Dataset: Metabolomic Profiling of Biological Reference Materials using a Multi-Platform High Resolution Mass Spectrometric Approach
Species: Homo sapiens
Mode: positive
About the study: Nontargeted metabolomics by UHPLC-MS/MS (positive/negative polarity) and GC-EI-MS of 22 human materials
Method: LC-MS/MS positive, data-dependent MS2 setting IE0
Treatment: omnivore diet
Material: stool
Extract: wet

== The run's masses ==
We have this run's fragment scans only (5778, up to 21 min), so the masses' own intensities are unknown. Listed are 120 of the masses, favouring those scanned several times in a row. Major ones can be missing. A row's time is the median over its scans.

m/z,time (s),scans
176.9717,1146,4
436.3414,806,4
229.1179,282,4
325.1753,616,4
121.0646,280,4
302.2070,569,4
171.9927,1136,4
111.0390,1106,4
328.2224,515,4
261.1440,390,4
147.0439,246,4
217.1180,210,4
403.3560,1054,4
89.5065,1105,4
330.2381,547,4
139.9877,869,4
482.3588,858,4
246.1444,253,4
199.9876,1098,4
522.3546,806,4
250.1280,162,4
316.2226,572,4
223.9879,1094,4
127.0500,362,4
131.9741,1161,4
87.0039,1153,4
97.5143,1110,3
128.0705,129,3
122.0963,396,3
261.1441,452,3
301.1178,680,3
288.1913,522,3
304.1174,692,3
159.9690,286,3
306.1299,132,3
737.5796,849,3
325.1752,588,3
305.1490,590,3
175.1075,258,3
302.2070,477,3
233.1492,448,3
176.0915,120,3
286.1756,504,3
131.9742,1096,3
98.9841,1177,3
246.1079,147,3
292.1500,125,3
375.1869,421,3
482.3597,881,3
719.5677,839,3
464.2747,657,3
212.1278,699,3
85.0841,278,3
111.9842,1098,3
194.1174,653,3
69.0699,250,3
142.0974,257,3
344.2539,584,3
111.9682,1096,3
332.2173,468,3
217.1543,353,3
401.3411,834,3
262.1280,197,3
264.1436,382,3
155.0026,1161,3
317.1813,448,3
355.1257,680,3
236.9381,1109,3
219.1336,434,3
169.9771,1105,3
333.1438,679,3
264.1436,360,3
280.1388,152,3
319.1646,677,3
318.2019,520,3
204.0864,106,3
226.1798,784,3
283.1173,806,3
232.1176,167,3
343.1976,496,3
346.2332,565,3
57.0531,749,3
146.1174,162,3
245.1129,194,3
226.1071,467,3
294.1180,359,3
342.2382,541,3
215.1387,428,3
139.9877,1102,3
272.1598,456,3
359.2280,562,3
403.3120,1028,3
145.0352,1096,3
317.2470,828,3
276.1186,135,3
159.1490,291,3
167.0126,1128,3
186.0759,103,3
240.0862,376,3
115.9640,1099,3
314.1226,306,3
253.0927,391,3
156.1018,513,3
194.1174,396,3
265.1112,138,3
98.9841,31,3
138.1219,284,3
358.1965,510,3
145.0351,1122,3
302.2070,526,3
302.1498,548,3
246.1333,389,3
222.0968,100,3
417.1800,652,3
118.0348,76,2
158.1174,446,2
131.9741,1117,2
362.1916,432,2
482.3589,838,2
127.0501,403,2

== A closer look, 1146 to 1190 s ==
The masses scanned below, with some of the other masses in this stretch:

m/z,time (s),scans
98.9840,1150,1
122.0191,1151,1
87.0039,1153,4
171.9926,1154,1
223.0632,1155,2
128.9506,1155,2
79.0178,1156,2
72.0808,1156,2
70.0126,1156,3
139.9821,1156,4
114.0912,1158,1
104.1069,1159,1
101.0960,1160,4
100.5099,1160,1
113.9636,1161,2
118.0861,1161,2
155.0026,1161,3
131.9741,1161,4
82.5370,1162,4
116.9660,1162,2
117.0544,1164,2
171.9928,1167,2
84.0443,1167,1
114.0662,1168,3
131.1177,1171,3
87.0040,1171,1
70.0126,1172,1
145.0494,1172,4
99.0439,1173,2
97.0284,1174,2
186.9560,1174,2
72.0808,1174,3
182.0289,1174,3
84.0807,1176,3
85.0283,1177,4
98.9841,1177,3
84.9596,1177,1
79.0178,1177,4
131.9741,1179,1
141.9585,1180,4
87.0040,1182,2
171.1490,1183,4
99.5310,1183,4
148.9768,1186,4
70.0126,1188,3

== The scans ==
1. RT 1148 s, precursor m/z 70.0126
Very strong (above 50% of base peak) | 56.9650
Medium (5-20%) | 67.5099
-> Reads as inorganic or metal-containing ion. A better scan would help confirm this.

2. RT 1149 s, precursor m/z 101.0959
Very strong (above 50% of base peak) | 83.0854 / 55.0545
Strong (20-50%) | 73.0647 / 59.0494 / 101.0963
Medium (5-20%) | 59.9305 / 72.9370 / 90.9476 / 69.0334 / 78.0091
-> Likely formula C6H12O ([M+H]+, ion C6H13O+).
Peak assignments: 55.0545 C4H7+ (loss of C2H6O); 59.0494 C3H7O+ (loss of C3H6); 73.0647 C4H9O+ (loss of C2H4); 83.0854 C6H11+ (loss of H2O); 101.0963 precursor

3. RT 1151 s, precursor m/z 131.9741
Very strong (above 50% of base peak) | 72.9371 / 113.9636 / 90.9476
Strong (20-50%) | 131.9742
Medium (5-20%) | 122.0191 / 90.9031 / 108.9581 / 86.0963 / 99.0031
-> Reads as inorganic or metal-containing ion.

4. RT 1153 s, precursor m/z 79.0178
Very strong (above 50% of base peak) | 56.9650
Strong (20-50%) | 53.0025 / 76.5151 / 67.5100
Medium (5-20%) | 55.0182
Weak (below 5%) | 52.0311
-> The ion is C5H3O+. Possibly formed in the source. Much of the strong signal is not assigned to this ion.

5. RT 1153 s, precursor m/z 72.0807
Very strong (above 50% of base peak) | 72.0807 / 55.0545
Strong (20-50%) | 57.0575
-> The ion is C4H10N+.
Peak assignments: 55.0545 C4H7+ (loss of NH3); 72.0807 precursor

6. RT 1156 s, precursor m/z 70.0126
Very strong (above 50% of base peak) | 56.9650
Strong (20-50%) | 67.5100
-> Reads as inorganic or metal-containing ion. A better scan would help confirm this.

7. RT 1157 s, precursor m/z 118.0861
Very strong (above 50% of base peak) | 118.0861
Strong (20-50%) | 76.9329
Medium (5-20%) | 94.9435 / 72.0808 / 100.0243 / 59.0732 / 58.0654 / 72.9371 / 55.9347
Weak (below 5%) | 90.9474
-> The ion is C5H12NO2+.

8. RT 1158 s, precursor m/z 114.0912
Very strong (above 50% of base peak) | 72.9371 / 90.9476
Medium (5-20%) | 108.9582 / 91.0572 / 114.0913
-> Ion formula probably C6H12NO+. Much of the strong signal is not assigned to this ion.

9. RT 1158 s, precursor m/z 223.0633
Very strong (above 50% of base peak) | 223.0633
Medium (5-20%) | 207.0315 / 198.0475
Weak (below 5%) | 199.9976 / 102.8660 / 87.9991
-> Reads as siloxane background ion. A better scan would help confirm this.

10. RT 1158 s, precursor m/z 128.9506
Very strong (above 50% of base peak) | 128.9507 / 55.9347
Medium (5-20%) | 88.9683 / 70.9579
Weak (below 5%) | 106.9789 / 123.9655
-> Reads as inorganic or metal-containing ion.

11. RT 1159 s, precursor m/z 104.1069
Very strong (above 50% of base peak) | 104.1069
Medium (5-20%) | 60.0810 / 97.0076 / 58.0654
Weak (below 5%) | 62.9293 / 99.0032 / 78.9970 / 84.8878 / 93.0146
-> Tentatively Choline, C[N+](C)(C)CCO or a related isomer (C5H14NO, [M]+). Likely class: Organonitrogen compounds.
Structure candidates for C5H14NO [M]+, most likely first: Choline, C[N+](C)(C)CCO: 0.46; something else: 0.54
Peak assignments: 58.0654 C3H8N+ (loss of C2H6O); 60.0810 C3H10N+ (loss of C2H4O); 104.1069 precursor

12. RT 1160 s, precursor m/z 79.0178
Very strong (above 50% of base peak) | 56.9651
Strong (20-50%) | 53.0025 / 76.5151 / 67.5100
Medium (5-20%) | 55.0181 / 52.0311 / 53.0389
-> The ion is C5H3O+. Possibly formed in the source. Much of the strong signal is not assigned to this ion.

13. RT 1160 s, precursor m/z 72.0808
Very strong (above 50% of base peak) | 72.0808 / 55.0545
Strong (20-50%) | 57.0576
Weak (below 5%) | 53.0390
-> Likely formula C4H9N ([M+H]+, ion C4H10N+).
Structure candidates, most likely first: Pyrrolidine, C1CCNC1 as [M+H]+: 0.12; 1-amino-2-methylpropan-2-ol, CC(C)(O)CN as [M+H-H2O]+: 0.05; something else: 0.83
Peak assignments: 55.0545 C4H7+ (loss of NH3); 72.0808 precursor

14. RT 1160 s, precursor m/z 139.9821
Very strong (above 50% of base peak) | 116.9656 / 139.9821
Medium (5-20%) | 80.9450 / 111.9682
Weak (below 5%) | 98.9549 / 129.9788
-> Reads as inorganic or metal-containing ion.

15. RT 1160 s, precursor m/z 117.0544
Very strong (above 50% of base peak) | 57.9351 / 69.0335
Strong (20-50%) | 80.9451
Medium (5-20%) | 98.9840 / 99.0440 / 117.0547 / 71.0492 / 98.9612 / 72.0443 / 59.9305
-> Likely formula C5H8O3 ([M+H]+, ion C5H9O3+).

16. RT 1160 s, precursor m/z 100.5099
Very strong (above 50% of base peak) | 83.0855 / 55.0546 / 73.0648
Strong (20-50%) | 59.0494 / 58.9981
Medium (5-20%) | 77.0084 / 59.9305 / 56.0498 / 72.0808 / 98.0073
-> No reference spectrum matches. Formula: undetermined.

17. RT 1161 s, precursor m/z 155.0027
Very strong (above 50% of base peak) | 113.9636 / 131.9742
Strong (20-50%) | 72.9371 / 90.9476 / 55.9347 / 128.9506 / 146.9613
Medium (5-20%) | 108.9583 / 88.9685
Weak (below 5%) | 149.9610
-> Reads as inorganic or metal-containing ion.

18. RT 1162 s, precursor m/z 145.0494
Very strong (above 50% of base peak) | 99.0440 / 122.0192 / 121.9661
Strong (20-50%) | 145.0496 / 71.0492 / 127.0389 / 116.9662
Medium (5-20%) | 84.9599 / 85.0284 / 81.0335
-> The ion is C6H9O4+.

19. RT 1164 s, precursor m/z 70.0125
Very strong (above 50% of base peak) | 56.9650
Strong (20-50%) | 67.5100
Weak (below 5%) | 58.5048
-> Reads as inorganic or metal-containing ion. A better scan would help confirm this.

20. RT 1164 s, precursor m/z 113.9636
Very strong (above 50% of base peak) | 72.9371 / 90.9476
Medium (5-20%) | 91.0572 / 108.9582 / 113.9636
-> Likely iron adduct ion: FeC2H4NO+.

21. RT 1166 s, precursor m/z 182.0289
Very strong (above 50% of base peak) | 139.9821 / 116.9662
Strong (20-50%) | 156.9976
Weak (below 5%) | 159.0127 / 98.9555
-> Reads as inorganic or metal-containing ion.

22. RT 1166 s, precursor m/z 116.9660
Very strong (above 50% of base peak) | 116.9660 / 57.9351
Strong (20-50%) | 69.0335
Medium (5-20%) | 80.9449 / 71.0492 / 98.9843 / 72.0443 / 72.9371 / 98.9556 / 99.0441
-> Reads as inorganic or metal-containing ion.

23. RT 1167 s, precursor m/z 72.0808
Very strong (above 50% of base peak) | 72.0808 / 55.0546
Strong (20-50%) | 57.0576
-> The ion is C4H10N+.
Peak assignments: 55.0546 C4H7+ (loss of NH3); 72.0808 precursor

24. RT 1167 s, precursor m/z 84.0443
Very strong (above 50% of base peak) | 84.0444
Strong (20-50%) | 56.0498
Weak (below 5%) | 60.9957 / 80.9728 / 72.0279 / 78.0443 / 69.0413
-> Likely formula C4H5NO ([M+H]+, ion C4H6NO+).
Peak assignments: 56.0498 C3H6N+ (loss of CO); 84.0444 precursor

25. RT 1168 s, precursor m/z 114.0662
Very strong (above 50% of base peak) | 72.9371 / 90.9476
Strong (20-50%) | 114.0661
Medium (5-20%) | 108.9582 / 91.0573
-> Ion formula probably C4H8N3O+. This spectrum alone may not be enough to confirm it. Much of the strong signal is not assigned to this ion.

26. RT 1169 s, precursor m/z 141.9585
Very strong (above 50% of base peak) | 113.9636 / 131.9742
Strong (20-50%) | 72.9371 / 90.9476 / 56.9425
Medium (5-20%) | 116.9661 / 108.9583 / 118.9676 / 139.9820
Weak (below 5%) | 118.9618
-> Reads as inorganic or metal-containing ion.

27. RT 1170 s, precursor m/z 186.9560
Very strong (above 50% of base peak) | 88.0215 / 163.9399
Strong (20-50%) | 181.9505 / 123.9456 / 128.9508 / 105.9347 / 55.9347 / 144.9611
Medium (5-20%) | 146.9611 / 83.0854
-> Reads as inorganic or metal-containing ion.

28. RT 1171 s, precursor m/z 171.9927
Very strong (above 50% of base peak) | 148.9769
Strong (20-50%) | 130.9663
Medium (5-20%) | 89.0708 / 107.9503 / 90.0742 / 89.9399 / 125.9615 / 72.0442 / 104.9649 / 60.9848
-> Reads as inorganic or metal-containing ion.

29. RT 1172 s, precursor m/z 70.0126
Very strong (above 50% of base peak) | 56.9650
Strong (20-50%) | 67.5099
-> Reads as inorganic or metal-containing ion. A better scan would help confirm this.

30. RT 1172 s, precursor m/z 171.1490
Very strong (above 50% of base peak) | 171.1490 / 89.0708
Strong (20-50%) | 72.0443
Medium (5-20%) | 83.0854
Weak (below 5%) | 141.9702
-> Likely formula C9H18N2O ([M+H]+, ion C9H19N2O+).
Structure candidates for C9H18N2O [M+H]+, most likely first: 3-Cyclohexyl-1,1-dimethylurea, CN(C)C(=O)NC1CCCCC1: 0.28; something else: 0.72
Peak assignments: 72.0443 C3H6NO+ (loss of C6H13N); 83.0854 C6H11+ (loss of C3H8N2O); 89.0708 C3H9N2O+ (loss of C6H10); 171.1490 precursor

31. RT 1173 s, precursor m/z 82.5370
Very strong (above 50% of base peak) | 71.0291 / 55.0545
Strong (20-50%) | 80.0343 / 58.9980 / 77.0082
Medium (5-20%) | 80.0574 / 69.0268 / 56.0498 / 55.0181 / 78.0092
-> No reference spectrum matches. Formula: undetermined.

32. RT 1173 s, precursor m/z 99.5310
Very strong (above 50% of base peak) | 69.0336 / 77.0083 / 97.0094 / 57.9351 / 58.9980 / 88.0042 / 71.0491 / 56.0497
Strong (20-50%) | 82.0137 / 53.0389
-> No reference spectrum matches. Formula: undetermined.

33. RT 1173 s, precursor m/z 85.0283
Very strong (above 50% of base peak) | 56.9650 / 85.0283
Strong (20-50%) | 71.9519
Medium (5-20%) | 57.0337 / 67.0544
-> Likely formula C4H4O2 ([M+H]+, ion C4H5O2+).

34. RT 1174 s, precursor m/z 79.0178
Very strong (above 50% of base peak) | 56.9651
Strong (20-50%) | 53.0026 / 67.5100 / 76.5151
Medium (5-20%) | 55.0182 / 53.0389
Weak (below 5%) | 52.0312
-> The ion is C5H3O+. Possibly formed in the source. Much of the strong signal is not assigned to this ion.

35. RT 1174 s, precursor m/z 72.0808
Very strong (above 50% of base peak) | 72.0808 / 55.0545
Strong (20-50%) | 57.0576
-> Likely formula C4H9N ([M+H]+, ion C4H10N+).
Structure candidates, most likely first: Pyrrolidine, C1CCNC1 as [M+H]+: 0.12; 1-amino-2-methylpropan-2-ol, CC(C)(O)CN as [M+H-H2O]+: 0.05; something else: 0.83
Peak assignments: 55.0545 C4H7+ (loss of NH3); 72.0808 precursor

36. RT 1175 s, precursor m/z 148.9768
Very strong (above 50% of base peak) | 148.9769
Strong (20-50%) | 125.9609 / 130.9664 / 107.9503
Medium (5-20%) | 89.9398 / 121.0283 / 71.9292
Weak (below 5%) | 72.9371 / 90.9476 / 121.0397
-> Reads as inorganic or metal-containing ion.

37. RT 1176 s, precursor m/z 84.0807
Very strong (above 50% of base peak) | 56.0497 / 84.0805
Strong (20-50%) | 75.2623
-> Likely formula C5H9N ([M+H]+, ion C5H10N+). A better scan would help confirm this.
Peak assignments: 56.0497 C3H6N+ (loss of C2H4); 84.0805 precursor

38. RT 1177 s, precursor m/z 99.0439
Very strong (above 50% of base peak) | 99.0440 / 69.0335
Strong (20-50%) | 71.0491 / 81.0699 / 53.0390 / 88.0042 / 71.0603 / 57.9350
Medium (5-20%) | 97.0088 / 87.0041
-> The ion is C5H7O2+.

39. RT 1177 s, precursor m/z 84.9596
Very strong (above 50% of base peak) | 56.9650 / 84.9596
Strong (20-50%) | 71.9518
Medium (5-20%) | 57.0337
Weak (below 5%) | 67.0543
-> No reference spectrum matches. Formula: undetermined. Mass differences fit CO to 56.9650.

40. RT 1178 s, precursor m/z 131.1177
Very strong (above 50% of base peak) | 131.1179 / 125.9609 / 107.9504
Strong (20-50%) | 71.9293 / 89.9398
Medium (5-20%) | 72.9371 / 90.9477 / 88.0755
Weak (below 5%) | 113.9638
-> The ion is C6H15N2O+. Much of the strong signal is not assigned to this ion.

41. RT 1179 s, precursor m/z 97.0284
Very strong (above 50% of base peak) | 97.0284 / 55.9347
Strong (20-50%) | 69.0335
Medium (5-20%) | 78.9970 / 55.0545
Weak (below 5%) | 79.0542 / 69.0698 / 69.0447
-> Ion formula probably C5H5O2+.

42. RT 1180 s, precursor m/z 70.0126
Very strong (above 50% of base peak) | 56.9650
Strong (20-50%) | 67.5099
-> Reads as inorganic or metal-containing ion. A better scan would help confirm this.

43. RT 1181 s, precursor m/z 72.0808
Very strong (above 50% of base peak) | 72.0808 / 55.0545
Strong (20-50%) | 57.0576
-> The ion is C4H10N+.
Peak assignments: 55.0545 C4H7+ (loss of NH3); 72.0808 precursor

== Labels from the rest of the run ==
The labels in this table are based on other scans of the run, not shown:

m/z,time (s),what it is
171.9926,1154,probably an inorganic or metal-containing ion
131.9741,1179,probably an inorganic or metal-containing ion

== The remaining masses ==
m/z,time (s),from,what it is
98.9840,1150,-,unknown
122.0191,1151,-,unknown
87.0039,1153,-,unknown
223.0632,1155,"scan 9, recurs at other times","probably a siloxane background ion (perhaps background, or a peak's tail)"
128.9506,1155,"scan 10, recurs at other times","probably an inorganic or metal-containing ion (perhaps background, or a peak's tail)"
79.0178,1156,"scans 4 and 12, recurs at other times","probably C5H3O+ (the spectrum may be mixed) (perhaps background, or a peak's tail)"
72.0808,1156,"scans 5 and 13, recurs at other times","probably C4H9N [M+H]+ (perhaps background, or a peak's tail)"
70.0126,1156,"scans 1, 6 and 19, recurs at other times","probably an inorganic or metal-containing ion (perhaps background, or a peak's tail)"
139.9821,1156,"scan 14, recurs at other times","probably an inorganic or metal-containing ion (perhaps background, or a peak's tail)"
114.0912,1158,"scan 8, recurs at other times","tentatively C6H12NO+ (the spectrum may be mixed) (perhaps background, or a peak's tail)"
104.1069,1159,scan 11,"tentatively Choline or an isomer, C5H14NO [M]+"
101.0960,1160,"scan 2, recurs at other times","probably C6H12O [M+H]+ (perhaps background, or a peak's tail)"
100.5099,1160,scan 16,unknown
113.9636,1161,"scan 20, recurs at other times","probably an iron adduct ion (perhaps background, or a peak's tail)"
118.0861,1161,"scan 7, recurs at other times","probably C5H12NO2+ (perhaps background, or a peak's tail)"
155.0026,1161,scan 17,probably an inorganic or metal-containing ion
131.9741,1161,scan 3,probably an inorganic or metal-containing ion
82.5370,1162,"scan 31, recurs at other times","unknown (perhaps background, or a peak's tail)"
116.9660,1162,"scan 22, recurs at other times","probably an inorganic or metal-containing ion (perhaps background, or a peak's tail)"
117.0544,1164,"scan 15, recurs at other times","probably C5H8O3 [M+H]+ (perhaps background, or a peak's tail)"
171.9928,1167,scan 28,probably an inorganic or metal-containing ion
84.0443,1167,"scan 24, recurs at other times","probably C4H5NO [M+H]+ (perhaps background, or a peak's tail)"
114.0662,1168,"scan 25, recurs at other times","tentatively C4H8N3O+ (the spectrum may be mixed) (perhaps background, or a peak's tail)"
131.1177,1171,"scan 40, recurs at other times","probably C6H15N2O+ (the spectrum may be mixed) (perhaps background, or a peak's tail)"
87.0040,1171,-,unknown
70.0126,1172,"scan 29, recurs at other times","probably an inorganic or metal-containing ion (perhaps background, or a peak's tail)"
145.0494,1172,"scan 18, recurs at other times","probably C6H9O4+ (perhaps background, or a peak's tail)"
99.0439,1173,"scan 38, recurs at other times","probably C5H7O2+ (perhaps background, or a peak's tail)"
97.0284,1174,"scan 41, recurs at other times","tentatively C5H5O2+ (perhaps background, or a peak's tail)"
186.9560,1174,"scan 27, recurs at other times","probably an inorganic or metal-containing ion (perhaps background, or a peak's tail)"
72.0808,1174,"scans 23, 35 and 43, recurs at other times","probably C4H9N [M+H]+ (perhaps background, or a peak's tail)"
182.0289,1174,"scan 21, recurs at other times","probably an inorganic or metal-containing ion (perhaps background, or a peak's tail)"
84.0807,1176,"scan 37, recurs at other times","probably C5H9N [M+H]+ (perhaps background, or a peak's tail)"
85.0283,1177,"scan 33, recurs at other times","probably C4H4O2 [M+H]+ (perhaps background, or a peak's tail)"
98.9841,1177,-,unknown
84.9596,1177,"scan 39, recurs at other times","unknown (perhaps background, or a peak's tail)"
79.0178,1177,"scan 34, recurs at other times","probably C5H3O+ (the spectrum may be mixed) (perhaps background, or a peak's tail)"
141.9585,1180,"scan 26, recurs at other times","probably an inorganic or metal-containing ion (perhaps background, or a peak's tail)"
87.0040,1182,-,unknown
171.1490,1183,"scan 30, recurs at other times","probably C9H18N2O [M+H]+ (perhaps background, or a peak's tail)"
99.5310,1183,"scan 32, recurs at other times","unknown (perhaps background, or a peak's tail)"
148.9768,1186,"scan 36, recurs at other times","probably an inorganic or metal-containing ion (perhaps background, or a peak's tail)"
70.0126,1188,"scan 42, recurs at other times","probably an inorganic or metal-containing ion (perhaps background, or a peak's tail)"